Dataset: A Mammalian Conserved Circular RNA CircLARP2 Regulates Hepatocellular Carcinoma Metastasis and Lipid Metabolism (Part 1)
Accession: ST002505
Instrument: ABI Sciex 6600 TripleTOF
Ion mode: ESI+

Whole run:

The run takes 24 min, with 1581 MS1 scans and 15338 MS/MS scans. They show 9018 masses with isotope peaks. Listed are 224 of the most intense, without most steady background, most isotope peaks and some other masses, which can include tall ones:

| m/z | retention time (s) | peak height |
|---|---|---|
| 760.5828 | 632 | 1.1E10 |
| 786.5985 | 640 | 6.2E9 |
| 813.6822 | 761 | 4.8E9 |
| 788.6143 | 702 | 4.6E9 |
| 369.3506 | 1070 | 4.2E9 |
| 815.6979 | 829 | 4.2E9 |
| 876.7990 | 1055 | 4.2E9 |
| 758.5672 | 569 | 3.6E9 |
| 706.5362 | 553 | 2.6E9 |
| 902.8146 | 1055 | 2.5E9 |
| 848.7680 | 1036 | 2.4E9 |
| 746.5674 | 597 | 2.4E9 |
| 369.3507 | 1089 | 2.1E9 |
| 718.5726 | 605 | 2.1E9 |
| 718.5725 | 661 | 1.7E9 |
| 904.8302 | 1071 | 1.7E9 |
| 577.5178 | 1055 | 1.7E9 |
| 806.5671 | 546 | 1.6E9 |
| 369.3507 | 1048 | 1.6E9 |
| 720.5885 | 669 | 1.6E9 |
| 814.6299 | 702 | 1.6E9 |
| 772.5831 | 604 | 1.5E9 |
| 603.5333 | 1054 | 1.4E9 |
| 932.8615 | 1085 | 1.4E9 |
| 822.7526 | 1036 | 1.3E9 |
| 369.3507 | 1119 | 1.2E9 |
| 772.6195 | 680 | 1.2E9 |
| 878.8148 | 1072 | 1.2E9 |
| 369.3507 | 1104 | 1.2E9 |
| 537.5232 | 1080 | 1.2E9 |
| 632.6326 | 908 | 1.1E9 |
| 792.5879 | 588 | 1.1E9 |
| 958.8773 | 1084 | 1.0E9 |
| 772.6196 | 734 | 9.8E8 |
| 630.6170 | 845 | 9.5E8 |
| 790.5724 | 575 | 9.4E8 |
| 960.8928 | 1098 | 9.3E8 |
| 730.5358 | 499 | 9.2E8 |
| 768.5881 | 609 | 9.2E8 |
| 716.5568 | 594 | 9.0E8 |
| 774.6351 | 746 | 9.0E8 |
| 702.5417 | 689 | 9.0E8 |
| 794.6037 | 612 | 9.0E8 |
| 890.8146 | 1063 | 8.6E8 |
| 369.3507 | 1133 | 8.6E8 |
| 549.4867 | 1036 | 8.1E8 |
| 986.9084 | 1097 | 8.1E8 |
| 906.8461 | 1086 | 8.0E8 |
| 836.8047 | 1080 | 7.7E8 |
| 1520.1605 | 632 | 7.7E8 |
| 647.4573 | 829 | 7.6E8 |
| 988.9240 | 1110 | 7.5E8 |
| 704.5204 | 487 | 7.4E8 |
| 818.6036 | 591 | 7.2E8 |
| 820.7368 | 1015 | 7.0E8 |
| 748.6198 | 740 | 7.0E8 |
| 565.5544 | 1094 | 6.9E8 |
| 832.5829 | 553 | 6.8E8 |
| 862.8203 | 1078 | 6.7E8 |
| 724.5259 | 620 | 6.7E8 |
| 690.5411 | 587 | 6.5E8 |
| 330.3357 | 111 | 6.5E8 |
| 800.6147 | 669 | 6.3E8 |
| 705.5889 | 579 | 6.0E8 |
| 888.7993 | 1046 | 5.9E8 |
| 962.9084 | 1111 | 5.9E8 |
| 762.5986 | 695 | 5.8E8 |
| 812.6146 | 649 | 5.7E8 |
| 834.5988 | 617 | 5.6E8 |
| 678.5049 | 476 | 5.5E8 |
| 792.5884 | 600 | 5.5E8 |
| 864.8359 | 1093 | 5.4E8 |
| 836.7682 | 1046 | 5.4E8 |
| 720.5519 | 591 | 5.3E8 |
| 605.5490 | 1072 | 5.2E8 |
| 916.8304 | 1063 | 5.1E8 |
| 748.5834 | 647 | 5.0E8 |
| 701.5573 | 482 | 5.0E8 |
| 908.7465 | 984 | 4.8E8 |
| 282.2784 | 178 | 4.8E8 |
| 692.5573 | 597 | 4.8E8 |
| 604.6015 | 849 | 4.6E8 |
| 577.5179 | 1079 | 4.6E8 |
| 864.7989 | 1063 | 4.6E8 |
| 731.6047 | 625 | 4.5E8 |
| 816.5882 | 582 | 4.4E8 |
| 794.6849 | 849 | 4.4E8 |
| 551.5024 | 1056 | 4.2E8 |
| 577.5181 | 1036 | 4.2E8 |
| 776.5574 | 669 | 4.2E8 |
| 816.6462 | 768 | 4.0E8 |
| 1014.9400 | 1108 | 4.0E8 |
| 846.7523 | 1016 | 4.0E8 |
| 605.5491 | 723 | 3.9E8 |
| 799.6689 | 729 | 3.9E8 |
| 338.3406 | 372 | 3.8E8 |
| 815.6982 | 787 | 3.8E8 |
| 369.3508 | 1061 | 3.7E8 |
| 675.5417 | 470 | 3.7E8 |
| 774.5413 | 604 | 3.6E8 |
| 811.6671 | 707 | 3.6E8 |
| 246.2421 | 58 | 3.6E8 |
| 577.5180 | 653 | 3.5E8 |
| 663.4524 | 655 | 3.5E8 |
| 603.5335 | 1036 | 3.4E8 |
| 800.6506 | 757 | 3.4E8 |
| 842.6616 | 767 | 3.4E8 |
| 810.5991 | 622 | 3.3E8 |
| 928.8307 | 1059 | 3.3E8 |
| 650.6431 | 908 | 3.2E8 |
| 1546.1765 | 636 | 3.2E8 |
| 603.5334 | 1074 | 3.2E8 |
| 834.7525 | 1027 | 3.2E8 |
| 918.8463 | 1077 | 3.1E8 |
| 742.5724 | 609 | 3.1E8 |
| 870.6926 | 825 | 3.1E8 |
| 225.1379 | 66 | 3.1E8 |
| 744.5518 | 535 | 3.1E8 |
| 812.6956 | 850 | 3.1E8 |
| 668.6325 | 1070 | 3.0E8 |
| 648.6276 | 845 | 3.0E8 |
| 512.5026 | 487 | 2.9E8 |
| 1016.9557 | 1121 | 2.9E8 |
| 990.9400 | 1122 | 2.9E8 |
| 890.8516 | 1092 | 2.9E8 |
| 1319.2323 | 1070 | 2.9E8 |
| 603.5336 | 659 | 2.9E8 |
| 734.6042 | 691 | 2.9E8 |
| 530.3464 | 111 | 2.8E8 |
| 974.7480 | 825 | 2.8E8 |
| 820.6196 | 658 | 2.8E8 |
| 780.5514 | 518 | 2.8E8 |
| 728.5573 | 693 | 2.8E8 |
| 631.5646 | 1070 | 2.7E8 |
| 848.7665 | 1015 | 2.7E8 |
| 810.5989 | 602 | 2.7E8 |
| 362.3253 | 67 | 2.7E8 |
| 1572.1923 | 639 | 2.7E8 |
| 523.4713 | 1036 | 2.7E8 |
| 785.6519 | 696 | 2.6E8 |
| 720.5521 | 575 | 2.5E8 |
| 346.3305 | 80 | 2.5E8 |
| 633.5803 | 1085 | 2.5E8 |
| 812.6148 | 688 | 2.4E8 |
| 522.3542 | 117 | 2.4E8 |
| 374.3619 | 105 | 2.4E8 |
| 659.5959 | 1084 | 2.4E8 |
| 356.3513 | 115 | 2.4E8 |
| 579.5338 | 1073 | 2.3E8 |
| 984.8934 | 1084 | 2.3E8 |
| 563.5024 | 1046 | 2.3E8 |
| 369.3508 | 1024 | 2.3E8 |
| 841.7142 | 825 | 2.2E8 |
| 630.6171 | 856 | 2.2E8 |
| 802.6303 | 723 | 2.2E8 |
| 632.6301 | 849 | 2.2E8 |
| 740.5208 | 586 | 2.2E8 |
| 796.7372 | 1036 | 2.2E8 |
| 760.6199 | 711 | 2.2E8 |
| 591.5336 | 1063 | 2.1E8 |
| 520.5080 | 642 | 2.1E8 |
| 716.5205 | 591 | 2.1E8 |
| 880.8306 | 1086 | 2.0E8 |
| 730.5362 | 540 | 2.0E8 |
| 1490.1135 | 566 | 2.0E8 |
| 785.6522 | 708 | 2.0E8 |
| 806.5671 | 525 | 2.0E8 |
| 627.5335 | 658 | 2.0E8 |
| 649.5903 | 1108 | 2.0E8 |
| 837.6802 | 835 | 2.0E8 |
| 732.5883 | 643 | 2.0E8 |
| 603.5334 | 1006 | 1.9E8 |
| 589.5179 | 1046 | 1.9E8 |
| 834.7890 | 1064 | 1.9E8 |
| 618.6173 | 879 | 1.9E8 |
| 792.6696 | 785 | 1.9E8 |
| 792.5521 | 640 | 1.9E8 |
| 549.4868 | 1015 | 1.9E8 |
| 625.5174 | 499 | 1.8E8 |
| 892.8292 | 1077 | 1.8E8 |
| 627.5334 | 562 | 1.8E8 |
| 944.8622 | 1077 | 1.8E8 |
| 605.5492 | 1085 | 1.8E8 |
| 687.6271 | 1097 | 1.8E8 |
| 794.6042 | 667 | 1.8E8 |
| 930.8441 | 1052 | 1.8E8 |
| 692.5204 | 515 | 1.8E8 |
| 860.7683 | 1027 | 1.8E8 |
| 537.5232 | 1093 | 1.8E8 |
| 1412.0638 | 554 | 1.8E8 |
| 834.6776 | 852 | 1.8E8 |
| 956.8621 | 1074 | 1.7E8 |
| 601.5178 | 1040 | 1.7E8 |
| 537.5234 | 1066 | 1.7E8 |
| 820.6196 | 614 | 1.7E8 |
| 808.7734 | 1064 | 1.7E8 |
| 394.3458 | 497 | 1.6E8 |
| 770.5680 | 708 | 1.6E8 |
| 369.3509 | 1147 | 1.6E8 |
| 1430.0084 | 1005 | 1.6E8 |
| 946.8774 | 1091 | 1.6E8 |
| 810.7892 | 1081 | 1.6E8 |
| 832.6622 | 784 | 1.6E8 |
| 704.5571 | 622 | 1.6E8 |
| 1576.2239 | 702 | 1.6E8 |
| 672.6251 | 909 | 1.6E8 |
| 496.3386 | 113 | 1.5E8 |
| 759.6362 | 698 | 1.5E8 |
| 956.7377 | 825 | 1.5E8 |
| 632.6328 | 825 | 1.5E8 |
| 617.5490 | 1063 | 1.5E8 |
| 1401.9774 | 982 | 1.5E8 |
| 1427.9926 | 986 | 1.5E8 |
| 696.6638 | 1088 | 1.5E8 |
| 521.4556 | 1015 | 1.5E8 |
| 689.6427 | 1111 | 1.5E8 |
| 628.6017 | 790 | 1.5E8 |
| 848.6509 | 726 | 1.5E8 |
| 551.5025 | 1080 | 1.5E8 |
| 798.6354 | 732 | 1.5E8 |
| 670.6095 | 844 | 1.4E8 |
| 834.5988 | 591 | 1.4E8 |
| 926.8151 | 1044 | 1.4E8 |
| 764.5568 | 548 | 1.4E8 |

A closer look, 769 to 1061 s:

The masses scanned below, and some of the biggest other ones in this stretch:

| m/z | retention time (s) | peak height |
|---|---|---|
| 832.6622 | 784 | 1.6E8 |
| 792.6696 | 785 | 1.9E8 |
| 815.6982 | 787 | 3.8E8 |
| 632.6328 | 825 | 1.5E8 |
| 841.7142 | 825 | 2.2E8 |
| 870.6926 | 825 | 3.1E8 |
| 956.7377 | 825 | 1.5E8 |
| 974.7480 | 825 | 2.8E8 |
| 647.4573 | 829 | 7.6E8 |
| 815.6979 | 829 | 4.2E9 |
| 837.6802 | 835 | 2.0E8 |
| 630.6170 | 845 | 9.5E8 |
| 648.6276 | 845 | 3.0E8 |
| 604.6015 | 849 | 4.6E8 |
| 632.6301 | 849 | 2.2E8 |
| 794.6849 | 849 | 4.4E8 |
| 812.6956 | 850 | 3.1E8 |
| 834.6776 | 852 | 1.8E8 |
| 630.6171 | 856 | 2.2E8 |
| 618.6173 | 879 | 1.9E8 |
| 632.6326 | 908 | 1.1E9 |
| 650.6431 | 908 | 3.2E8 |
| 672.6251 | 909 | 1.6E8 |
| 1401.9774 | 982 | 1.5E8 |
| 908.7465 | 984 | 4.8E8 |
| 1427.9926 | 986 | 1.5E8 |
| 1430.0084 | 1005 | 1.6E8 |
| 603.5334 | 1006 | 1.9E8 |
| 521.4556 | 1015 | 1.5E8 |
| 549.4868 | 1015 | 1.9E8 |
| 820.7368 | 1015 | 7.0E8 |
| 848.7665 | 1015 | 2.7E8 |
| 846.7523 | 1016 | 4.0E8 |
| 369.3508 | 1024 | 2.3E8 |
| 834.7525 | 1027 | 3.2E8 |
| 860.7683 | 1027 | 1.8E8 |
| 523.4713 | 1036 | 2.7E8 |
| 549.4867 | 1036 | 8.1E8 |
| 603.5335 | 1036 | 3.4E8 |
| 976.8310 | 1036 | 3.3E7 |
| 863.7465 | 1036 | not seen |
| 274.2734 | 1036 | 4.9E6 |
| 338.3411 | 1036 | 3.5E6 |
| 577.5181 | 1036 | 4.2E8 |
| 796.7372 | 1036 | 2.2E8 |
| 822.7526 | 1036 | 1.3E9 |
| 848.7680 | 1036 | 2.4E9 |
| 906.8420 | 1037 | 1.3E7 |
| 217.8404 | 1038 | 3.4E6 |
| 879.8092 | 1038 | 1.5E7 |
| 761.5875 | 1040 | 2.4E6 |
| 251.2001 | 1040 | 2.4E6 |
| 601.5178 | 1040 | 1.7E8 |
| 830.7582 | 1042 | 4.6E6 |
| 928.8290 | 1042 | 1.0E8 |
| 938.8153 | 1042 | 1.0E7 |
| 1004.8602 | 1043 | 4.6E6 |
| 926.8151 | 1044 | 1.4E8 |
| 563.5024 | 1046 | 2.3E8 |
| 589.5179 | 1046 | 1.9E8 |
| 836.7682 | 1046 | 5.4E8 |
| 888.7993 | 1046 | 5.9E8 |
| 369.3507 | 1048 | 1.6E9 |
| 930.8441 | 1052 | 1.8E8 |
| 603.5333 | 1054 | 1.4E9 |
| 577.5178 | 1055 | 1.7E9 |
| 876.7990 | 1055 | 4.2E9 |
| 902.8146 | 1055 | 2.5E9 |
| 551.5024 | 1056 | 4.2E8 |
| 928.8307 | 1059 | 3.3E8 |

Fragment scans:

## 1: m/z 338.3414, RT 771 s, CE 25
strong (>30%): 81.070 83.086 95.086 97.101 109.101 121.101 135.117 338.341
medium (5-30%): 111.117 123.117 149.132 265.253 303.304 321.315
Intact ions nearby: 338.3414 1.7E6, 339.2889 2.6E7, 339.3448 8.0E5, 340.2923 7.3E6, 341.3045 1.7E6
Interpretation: Ion C22H44NO+, likely [M+H]+ of C22H43NO; structure open.
Assigned peaks:
81.070 C6H9+
83.086 C6H11+
95.086 C7H11+
97.101 C7H13+
109.101 C8H13+
111.117 C8H15+
121.101 C9H13+
123.117 C9H15+
135.117 C10H15+
149.132 C11H17+
265.253 C18H33O+ (loss of C4H11N)
303.304 C22H39+ (loss of H2O + NH3)
321.315 C22H41O+ (loss of NH3)
338.341 precursor

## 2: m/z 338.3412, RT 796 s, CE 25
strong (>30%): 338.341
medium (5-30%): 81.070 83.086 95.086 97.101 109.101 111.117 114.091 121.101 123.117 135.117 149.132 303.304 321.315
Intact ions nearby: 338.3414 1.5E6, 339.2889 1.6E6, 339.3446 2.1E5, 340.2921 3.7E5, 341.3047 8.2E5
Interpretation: Ion C22H44NO+, likely [M+H]+ of C22H43NO; structure open. Likely class: Fatty Acyls.
Assigned peaks:
81.070 C6H9+
83.086 C6H11+
95.086 C7H11+
97.101 C7H13+
109.101 C8H13+
111.117 C8H15+
114.091 C6H12NO+
121.101 C9H13+
123.117 C9H15+
135.117 C10H15+
149.132 C11H17+
303.304 C22H39+ (loss of H2O + NH3)
321.315 C22H41O+ (loss of NH3)
338.341 precursor

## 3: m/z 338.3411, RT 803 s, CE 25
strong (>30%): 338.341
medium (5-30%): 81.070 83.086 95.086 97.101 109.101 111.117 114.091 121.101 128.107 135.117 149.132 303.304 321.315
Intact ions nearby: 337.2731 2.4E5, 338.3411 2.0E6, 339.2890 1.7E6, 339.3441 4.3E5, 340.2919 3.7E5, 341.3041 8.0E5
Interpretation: Ion C22H44NO+, likely [M+H]+ of C22H43NO; structure open.
Assigned peaks:
81.070 C6H9+
83.086 C6H11+
95.086 C7H11+
97.101 C7H13+
109.101 C8H13+
111.117 C8H15+
114.091 C6H12NO+
121.101 C9H13+
128.107 C7H14NO+
135.117 C10H15+
149.132 C11H17+
303.304 C22H39+ (loss of H2O + NH3)
321.315 C22H41O+ (loss of NH3)
338.341 precursor

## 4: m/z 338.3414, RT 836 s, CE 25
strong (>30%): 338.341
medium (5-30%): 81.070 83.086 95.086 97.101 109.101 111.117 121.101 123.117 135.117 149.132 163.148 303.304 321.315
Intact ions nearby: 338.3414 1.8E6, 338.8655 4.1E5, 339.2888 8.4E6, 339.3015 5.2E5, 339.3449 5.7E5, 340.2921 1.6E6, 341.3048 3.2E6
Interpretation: Ion C22H44NO+, likely [M+H]+ of C22H43NO; structure open.
Assigned peaks:
81.070 C6H9+
83.086 C6H11+
95.086 C7H11+
97.101 C7H13+
109.101 C8H13+
111.117 C8H15+
121.101 C9H13+
123.117 C9H15+
135.117 C10H15+
149.132 C11H17+
163.148 C12H19+
303.304 C22H39+ (loss of H2O + NH3)
321.315 C22H41O+ (loss of NH3)
338.341 precursor

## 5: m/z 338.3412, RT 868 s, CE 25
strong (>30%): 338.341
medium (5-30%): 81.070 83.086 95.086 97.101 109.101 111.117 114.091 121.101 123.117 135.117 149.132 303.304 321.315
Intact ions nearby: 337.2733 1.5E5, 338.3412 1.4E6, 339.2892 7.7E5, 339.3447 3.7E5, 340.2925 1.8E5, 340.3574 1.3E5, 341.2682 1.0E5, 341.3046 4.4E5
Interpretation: Ion C22H44NO+, likely [M+H]+ of C22H43NO; structure open. Likely class: Fatty Acyls.
Assigned peaks:
81.070 C6H9+
83.086 C6H11+
95.086 C7H11+
97.101 C7H13+
109.101 C8H13+
111.117 C8H15+
114.091 C6H12NO+
121.101 C9H13+
123.117 C9H15+
135.117 C10H15+
149.132 C11H17+
303.304 C22H39+ (loss of H2O + NH3)
321.315 C22H41O+ (loss of NH3)
338.341 precursor

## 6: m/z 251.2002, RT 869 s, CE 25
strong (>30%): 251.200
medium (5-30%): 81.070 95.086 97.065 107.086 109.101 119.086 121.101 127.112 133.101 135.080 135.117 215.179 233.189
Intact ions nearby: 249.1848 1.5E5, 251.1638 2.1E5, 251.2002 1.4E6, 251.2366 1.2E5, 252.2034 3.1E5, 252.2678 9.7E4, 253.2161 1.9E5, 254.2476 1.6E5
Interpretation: Ion formula C16H27O2+; adduct and structure open.
Assigned peaks:
81.070 C6H9+
95.086 C7H11+
97.065 C6H9O+
107.086 C8H11+
109.101 C8H13+
119.086 C9H11+
121.101 C9H13+
127.112 C8H15O+
133.101 C10H13+
135.080 C9H11O+
135.117 C10H15+
215.179 C16H23+ (loss of 2 H2O)
233.189 C16H25O+ (loss of H2O)
251.200 precursor

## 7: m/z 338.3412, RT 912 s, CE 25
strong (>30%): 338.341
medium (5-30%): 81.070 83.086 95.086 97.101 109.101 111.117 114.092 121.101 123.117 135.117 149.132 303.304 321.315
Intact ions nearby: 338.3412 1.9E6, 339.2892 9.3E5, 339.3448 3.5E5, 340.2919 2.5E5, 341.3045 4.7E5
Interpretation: Ion formula C22H44NO+; adduct and structure open. Possibly formed in the source.
Assigned peaks:
81.070 C6H9+
83.086 C6H11+
95.086 C7H11+
97.101 C7H13+
109.101 C8H13+
111.117 C8H15+
114.092 C6H12NO+
121.101 C9H13+
123.117 C9H15+
135.117 C10H15+
149.132 C11H17+
303.304 C22H39+ (loss of H2O + NH3)
321.315 C22H41O+ (loss of NH3)
338.341 precursor

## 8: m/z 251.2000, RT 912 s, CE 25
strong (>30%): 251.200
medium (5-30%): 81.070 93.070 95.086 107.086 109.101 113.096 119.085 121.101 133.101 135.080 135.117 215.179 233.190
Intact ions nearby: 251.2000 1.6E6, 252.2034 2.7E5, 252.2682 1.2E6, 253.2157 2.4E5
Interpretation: Ion formula C16H27O2+; adduct and structure open.
Assigned peaks:
81.070 C6H9+
93.070 C7H9+
95.086 C7H11+
107.086 C8H11+
109.101 C8H13+
113.096 C7H13O+
119.085 C9H11+
121.101 C9H13+
133.101 C10H13+
135.080 C9H11O+
135.117 C10H15+
215.179 C16H23+ (loss of 2 H2O)
233.190 C16H25O+ (loss of H2O)
251.200 precursor

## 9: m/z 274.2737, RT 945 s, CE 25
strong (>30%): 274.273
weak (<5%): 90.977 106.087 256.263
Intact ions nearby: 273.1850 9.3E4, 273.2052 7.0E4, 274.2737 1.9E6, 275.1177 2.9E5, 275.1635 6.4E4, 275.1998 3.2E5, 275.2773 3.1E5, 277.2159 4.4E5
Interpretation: Ion formula C16H36NO2+; adduct and structure open.
Assigned peaks:
106.087 C4H12NO2+
256.263 C16H34NO+ (loss of H2O)
274.273 precursor

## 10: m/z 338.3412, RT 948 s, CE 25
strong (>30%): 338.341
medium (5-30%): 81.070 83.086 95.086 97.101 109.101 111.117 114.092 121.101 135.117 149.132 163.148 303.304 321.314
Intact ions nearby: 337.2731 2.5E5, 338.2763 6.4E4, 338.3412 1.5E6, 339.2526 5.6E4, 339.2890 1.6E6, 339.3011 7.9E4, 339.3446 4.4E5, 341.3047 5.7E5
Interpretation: Ion C22H44NO+, likely [M+H]+ of C22H43NO; structure open.
Assigned peaks:
81.070 C6H9+
83.086 C6H11+
95.086 C7H11+
97.101 C7H13+
109.101 C8H13+
111.117 C8H15+
114.092 C6H12NO+
121.101 C9H13+
135.117 C10H15+
149.132 C11H17+
163.148 C12H19+
303.304 C22H39+ (loss of H2O + NH3)
321.314 C22H41O+ (loss of NH3)
338.341 precursor

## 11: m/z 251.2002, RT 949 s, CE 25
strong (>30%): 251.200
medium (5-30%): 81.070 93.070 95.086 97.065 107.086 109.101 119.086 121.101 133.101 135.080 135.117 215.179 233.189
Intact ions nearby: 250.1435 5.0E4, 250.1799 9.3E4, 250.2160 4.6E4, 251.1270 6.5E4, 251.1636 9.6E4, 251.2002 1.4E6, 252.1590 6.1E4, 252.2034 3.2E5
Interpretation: Ion formula C16H27O2+; adduct and structure open.
Assigned peaks:
81.070 C6H9+
93.070 C7H9+
95.086 C7H11+
97.065 C6H9O+
107.086 C8H11+
109.101 C8H13+
119.086 C9H11+
121.101 C9H13+
133.101 C10H13+
135.080 C9H11O+
135.117 C10H15+
215.179 C16H23+ (loss of 2 H2O)
233.189 C16H25O+ (loss of H2O)
251.200 precursor

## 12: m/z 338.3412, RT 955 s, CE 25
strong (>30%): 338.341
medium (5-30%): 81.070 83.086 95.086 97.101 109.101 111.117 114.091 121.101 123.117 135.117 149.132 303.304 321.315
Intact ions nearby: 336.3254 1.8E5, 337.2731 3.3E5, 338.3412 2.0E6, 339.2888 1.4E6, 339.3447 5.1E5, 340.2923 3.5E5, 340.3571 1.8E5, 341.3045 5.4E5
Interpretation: Ion C22H44NO+, likely [M+H]+ of C22H43NO; structure open.
Assigned peaks:
81.070 C6H9+
83.086 C6H11+
95.086 C7H11+
97.101 C7H13+
109.101 C8H13+
111.117 C8H15+
114.091 C6H12NO+
121.101 C9H13+
123.117 C9H15+
135.117 C10H15+
149.132 C11H17+
321.315 C22H41O+ (loss of NH3)
338.341 precursor

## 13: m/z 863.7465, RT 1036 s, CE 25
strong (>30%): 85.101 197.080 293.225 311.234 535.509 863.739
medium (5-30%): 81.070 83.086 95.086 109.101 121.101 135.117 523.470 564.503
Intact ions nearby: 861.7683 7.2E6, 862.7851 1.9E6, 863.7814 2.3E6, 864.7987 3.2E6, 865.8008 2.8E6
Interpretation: Small ions: 135.117 C10H15+, 121.101 C9H13+, 109.101 C8H13+, 95.086 C7H11+, 85.101 C6H13+, 83.086 C6H11+, 81.070 C6H9+.

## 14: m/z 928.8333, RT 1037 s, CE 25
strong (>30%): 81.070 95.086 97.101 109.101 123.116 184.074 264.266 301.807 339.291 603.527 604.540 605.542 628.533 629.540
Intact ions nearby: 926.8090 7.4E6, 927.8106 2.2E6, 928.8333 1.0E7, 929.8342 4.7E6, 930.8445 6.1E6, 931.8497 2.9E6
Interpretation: Small ions: 109.101 C8H13+, 97.101 C7H13+, 95.086 C7H11+, 81.070 C6H9+.

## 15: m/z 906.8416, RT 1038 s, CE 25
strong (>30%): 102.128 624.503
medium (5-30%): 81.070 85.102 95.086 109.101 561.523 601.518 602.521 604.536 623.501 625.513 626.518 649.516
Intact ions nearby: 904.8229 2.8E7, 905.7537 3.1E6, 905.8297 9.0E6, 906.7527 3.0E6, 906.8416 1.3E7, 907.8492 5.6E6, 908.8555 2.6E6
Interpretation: Small ions: 109.101 C8H13+, 102.128 C6H16N+, 95.086 C7H11+, 85.102 C6H13+, 81.070 C6H9+.

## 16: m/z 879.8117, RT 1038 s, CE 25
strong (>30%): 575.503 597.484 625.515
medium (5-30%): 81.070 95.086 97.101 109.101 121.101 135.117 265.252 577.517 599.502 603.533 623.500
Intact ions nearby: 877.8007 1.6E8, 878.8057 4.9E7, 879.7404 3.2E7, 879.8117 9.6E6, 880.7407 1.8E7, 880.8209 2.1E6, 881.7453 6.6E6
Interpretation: Small ions: 135.117 C10H15+, 121.101 C9H13+, 109.101 C8H13+, 97.101 C7H13+, 95.086 C7H11+, 81.070 C6H9+. The spectrum may be mixed.

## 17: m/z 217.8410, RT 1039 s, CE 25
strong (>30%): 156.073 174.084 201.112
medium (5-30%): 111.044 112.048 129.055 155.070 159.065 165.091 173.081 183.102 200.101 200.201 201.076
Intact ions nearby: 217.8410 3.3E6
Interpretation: No confident match or formula.

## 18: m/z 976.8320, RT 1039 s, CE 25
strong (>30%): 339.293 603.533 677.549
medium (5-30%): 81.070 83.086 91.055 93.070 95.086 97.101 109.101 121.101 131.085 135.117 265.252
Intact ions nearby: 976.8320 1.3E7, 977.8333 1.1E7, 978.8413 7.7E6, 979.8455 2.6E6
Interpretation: Ion formula C63H110NO6+; adduct and structure open.
Assigned peaks:
81.070 C6H9+
83.086 C6H11+
91.055 C7H7+
93.070 C7H9+
95.086 C7H11+
97.101 C7H13+
109.101 C8H13+
121.101 C9H13+
131.085 C10H11+
135.117 C10H15+
339.293 C24H37N+•
677.549 C45H73O4+

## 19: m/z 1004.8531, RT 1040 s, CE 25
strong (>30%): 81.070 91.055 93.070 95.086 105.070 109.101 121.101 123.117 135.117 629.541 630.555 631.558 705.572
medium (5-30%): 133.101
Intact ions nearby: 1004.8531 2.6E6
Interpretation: Ion formula probably C65H112NO6+. What was isolated is the M+2 isotope of that ion.

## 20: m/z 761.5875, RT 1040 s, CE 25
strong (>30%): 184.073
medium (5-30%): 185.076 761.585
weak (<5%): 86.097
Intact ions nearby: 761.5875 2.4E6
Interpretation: Probably PC 34:1, C42H82NO8P, as [M+H]+. What was isolated is the M+1 isotope of that ion.

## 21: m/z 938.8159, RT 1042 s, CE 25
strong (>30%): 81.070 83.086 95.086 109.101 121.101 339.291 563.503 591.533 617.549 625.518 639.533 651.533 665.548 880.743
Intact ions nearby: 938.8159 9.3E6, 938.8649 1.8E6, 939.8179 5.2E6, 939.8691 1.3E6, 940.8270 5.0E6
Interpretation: Ion formula C60H108NO6+; adduct and structure open. Likely class: Glycerolipids.
Assigned peaks:
81.070 C6H9+
83.086 C6H11+
95.086 C7H11+
109.101 C8H13+
121.101 C9H13+
339.291 C21H39O3+
563.503 C36H67O4+
617.549 C40H73O4+
625.518 C41H69O4+
651.533 C43H71O4+
880.743 C56H98NO6+ (loss of C4H10)

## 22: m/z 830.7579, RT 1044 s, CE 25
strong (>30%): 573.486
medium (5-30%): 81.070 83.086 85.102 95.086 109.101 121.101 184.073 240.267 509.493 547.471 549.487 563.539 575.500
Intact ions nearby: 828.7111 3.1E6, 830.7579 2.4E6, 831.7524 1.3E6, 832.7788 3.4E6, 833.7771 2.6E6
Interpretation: Ion formula C53H100NO5+; adduct and structure open.

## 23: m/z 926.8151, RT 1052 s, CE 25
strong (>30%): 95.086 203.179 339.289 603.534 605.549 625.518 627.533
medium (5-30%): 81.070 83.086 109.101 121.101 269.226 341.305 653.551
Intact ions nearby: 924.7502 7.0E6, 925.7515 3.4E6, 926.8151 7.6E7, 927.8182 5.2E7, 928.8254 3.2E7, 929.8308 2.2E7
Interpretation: Ion formula probably C59H108NO6+.
Assigned peaks:
81.070 C6H9+
83.086 C6H11+
95.086 C7H11+
109.101 C8H13+
121.101 C9H13+
203.179 C15H23+
339.289 C21H39O3+
341.305 C21H41O3+
603.534 C39H71O4+
605.549 C39H73O4+
625.518 C41H69O4+
653.551 C43H73O4+

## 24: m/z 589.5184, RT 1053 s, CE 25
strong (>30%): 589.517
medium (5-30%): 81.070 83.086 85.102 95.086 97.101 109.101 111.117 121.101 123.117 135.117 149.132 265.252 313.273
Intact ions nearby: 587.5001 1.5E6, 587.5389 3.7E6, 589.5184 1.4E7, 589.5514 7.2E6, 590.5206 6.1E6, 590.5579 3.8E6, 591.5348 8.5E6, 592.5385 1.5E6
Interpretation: Ion formula C38H69O4+; adduct and structure open.
Assigned peaks:
81.070 C6H9+
83.086 C6H11+
85.102 C6H13+
95.086 C7H11+
97.101 C7H13+
109.101 C8H13+
111.117 C8H15+
121.101 C9H13+
123.117 C9H15+
135.117 C10H15+
149.132 C11H17+
265.252 C18H33O+
589.517 precursor

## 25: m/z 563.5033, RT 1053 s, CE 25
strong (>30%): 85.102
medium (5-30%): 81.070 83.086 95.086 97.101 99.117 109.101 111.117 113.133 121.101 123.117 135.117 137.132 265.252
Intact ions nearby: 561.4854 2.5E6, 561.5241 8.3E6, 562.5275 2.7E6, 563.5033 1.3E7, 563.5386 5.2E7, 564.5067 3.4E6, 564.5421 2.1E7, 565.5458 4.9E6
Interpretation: Ion C36H67O4+, likely [M+H-H2O]+ of C36H68O5; structure open. Likely class: Glycerolipids.
Assigned peaks:
81.070 C6H9+
83.086 C6H11+
85.102 C6H13+
95.086 C7H11+
97.101 C7H13+
99.117 C7H15+
109.101 C8H13+
111.117 C8H15+
113.133 C8H17+
121.101 C9H13+
123.117 C9H15+
135.117 C10H15+
137.132 C10H17+
265.252 C18H33O+

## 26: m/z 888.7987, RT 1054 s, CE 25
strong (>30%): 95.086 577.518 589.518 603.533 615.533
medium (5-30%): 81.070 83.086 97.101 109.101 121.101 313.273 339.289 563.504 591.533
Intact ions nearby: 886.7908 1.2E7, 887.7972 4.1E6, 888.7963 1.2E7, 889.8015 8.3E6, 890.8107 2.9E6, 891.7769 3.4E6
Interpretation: Level 3: TG 53:3 | C56H102O6 | [M+NH4]+.
Assigned peaks:
81.070 C6H9+
83.086 C6H11+
95.086 C7H11+
97.101 C7H13+
109.101 C8H13+
121.101 C9H13+
313.273 C19H37O3+
339.289 C21H39O3+
563.504 C36H67O4+
577.518 C37H69O4+
589.518 C38H69O4+
615.533 C40H71O4+

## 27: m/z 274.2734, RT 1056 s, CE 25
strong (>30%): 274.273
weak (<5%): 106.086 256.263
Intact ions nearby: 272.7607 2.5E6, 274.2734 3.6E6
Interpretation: Ion formula C16H36NO2+; adduct and structure open. This ion alone may not settle the call.
Assigned peaks:
106.086 C4H12NO2+
256.263 C16H34NO+ (loss of H2O)
274.273 precursor

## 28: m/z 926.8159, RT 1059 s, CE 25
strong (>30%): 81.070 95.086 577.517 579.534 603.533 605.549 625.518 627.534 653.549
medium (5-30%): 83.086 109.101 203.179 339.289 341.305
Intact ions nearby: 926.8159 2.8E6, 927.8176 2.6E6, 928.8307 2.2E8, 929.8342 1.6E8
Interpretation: triacylglycerol; TG 56:5; C59H104O6; [M+NH4]+.
Assigned peaks:
81.070 C6H9+
83.086 C6H11+
95.086 C7H11+
109.101 C8H13+
203.179 C15H23+
339.289 C21H39O3+
341.305 C21H41O3+
579.534 C37H71O4+
603.533 C39H71O4+
625.518 C41H69O4+
627.534 C41H71O4+
653.549 C43H73O4+

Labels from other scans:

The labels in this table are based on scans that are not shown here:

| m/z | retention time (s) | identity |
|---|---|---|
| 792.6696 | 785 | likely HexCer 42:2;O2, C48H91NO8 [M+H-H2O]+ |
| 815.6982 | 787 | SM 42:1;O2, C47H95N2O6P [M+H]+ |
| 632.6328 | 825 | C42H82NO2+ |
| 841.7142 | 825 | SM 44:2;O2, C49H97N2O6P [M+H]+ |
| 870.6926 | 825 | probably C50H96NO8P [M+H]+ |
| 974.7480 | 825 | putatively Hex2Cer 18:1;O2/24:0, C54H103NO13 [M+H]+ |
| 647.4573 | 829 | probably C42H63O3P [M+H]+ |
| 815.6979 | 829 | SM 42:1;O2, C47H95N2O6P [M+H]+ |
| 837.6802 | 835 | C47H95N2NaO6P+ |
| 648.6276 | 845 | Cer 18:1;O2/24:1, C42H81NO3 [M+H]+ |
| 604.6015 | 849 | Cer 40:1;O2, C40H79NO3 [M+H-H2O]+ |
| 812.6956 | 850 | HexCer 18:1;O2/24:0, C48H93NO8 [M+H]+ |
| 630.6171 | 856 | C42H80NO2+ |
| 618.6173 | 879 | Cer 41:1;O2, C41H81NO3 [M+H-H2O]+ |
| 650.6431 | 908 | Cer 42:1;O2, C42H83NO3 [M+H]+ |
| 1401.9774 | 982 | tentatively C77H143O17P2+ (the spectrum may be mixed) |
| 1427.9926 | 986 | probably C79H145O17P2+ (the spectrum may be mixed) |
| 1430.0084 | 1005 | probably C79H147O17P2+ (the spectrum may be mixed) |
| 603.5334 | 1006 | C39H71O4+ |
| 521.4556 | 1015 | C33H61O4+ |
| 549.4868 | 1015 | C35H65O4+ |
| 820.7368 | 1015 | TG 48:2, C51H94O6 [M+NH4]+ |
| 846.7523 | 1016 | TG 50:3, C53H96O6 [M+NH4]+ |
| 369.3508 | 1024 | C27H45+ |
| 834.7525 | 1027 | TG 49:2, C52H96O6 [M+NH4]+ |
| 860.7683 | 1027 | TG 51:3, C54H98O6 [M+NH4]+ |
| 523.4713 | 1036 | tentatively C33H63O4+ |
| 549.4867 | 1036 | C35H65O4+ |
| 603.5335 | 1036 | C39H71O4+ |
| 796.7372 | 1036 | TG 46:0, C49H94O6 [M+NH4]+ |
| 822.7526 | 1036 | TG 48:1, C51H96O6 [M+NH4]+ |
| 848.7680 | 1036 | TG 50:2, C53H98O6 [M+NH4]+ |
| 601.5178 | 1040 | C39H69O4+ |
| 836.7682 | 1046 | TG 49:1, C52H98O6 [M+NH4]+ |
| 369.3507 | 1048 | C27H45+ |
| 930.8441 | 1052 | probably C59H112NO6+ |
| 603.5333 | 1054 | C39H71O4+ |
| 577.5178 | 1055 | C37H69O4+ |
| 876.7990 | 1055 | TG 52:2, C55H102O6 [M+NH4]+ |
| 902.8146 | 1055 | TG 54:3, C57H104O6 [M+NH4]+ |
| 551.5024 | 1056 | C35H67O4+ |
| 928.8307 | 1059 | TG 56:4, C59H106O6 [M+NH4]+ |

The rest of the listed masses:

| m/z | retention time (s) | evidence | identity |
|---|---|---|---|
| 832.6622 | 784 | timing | probably [M+Na]+ of the molecule that gives 792.6696 (likely HexCer 42:2;O2) |
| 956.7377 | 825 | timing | probably [M+H-H2O]+ of the molecule that gives 974.7480 (putatively Hex2Cer 18:1;O2/24:0) |
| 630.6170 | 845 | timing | probably [M+H-H2O]+ of the molecule that gives 648.6276 (Cer 18:1;O2/24:1) |
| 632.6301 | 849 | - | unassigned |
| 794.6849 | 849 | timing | probably [M+H-H2O]+ of the molecule that gives 812.6956 (HexCer 18:1;O2/24:0) |
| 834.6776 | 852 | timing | probably [M+Na]+ of the molecule that gives 812.6956 (HexCer 18:1;O2/24:0) |
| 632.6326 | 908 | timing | probably [M+H-H2O]+ of the molecule that gives 650.6431 (Cer 42:1;O2) |
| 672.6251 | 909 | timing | probably [M+Na]+ of the molecule that gives 650.6431 (Cer 42:1;O2) |
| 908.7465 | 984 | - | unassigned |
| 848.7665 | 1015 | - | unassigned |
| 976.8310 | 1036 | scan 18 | C63H110NO6+ |
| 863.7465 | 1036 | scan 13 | unassigned |
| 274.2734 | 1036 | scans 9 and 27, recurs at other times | C16H36NO2+ (perhaps background, or a peak's tail) |
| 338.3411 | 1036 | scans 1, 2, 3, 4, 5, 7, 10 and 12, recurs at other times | probably C22H43NO [M+H]+ (perhaps background, or a peak's tail) |
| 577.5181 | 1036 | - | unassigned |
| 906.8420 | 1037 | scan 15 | unassigned |
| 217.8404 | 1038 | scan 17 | unassigned |
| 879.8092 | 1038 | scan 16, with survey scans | probably an isotope peak of 874.7836 |
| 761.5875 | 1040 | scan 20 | perhaps an isotope peak of C42H83NO8P+ |
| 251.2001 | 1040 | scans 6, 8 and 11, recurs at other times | C16H27O2+ (perhaps background, or a peak's tail) |
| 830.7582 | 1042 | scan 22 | probably C53H100NO5+ |
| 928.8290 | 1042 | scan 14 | unassigned |
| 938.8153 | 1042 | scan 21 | C60H108NO6+ |
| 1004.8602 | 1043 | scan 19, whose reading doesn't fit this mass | unassigned |
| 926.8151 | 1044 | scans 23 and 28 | TG 56:5, C59H104O6 [M+NH4]+ |
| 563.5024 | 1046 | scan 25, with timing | C36H67O4+, probably an in-source fragment of the molecule that gives 888.7993 (TG 53:3) |
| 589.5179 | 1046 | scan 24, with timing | C38H69O4+, probably an in-source fragment of the molecule that gives 888.7993 (TG 53:3) |
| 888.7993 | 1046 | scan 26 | TG 53:3, C56H102O6 [M+NH4]+ |

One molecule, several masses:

- At 785 s, 2 masses probably come from one molecule, likely HexCer 42:2;O2 (C48H91NO8): 792.6696 [M+H-H2O]+ and 832.6622 [M+Na]+.
- At 825 s, 2 masses probably come from one molecule, putatively Hex2Cer 18:1;O2/24:0 (C54H103NO13): 974.7480 [M+H]+ and 956.7377 [M+H-H2O]+.
- At 845 s, 2 masses probably come from one molecule, Cer 18:1;O2/24:1 (C42H81NO3): 648.6276 [M+H]+ and 630.6170 [M+H-H2O]+.
- At 850 s, 3 masses probably come from one molecule, HexCer 18:1;O2/24:0 (C48H93NO8): 812.6956 [M+H]+, 834.6776 [M+Na]+ and 794.6849 [M+H-H2O]+.
- At 908 s, 3 masses probably come from one molecule, Cer 42:1;O2 (C42H83NO3): 650.6431 [M+H]+, 672.6251 [M+Na]+ and 632.6326 [M+H-H2O]+.
- At 1046 s, 3 masses probably come from one molecule, TG 53:3 (C56H102O6): 888.7993 [M+NH4]+, 563.5024 fragment and 589.5179 fragment.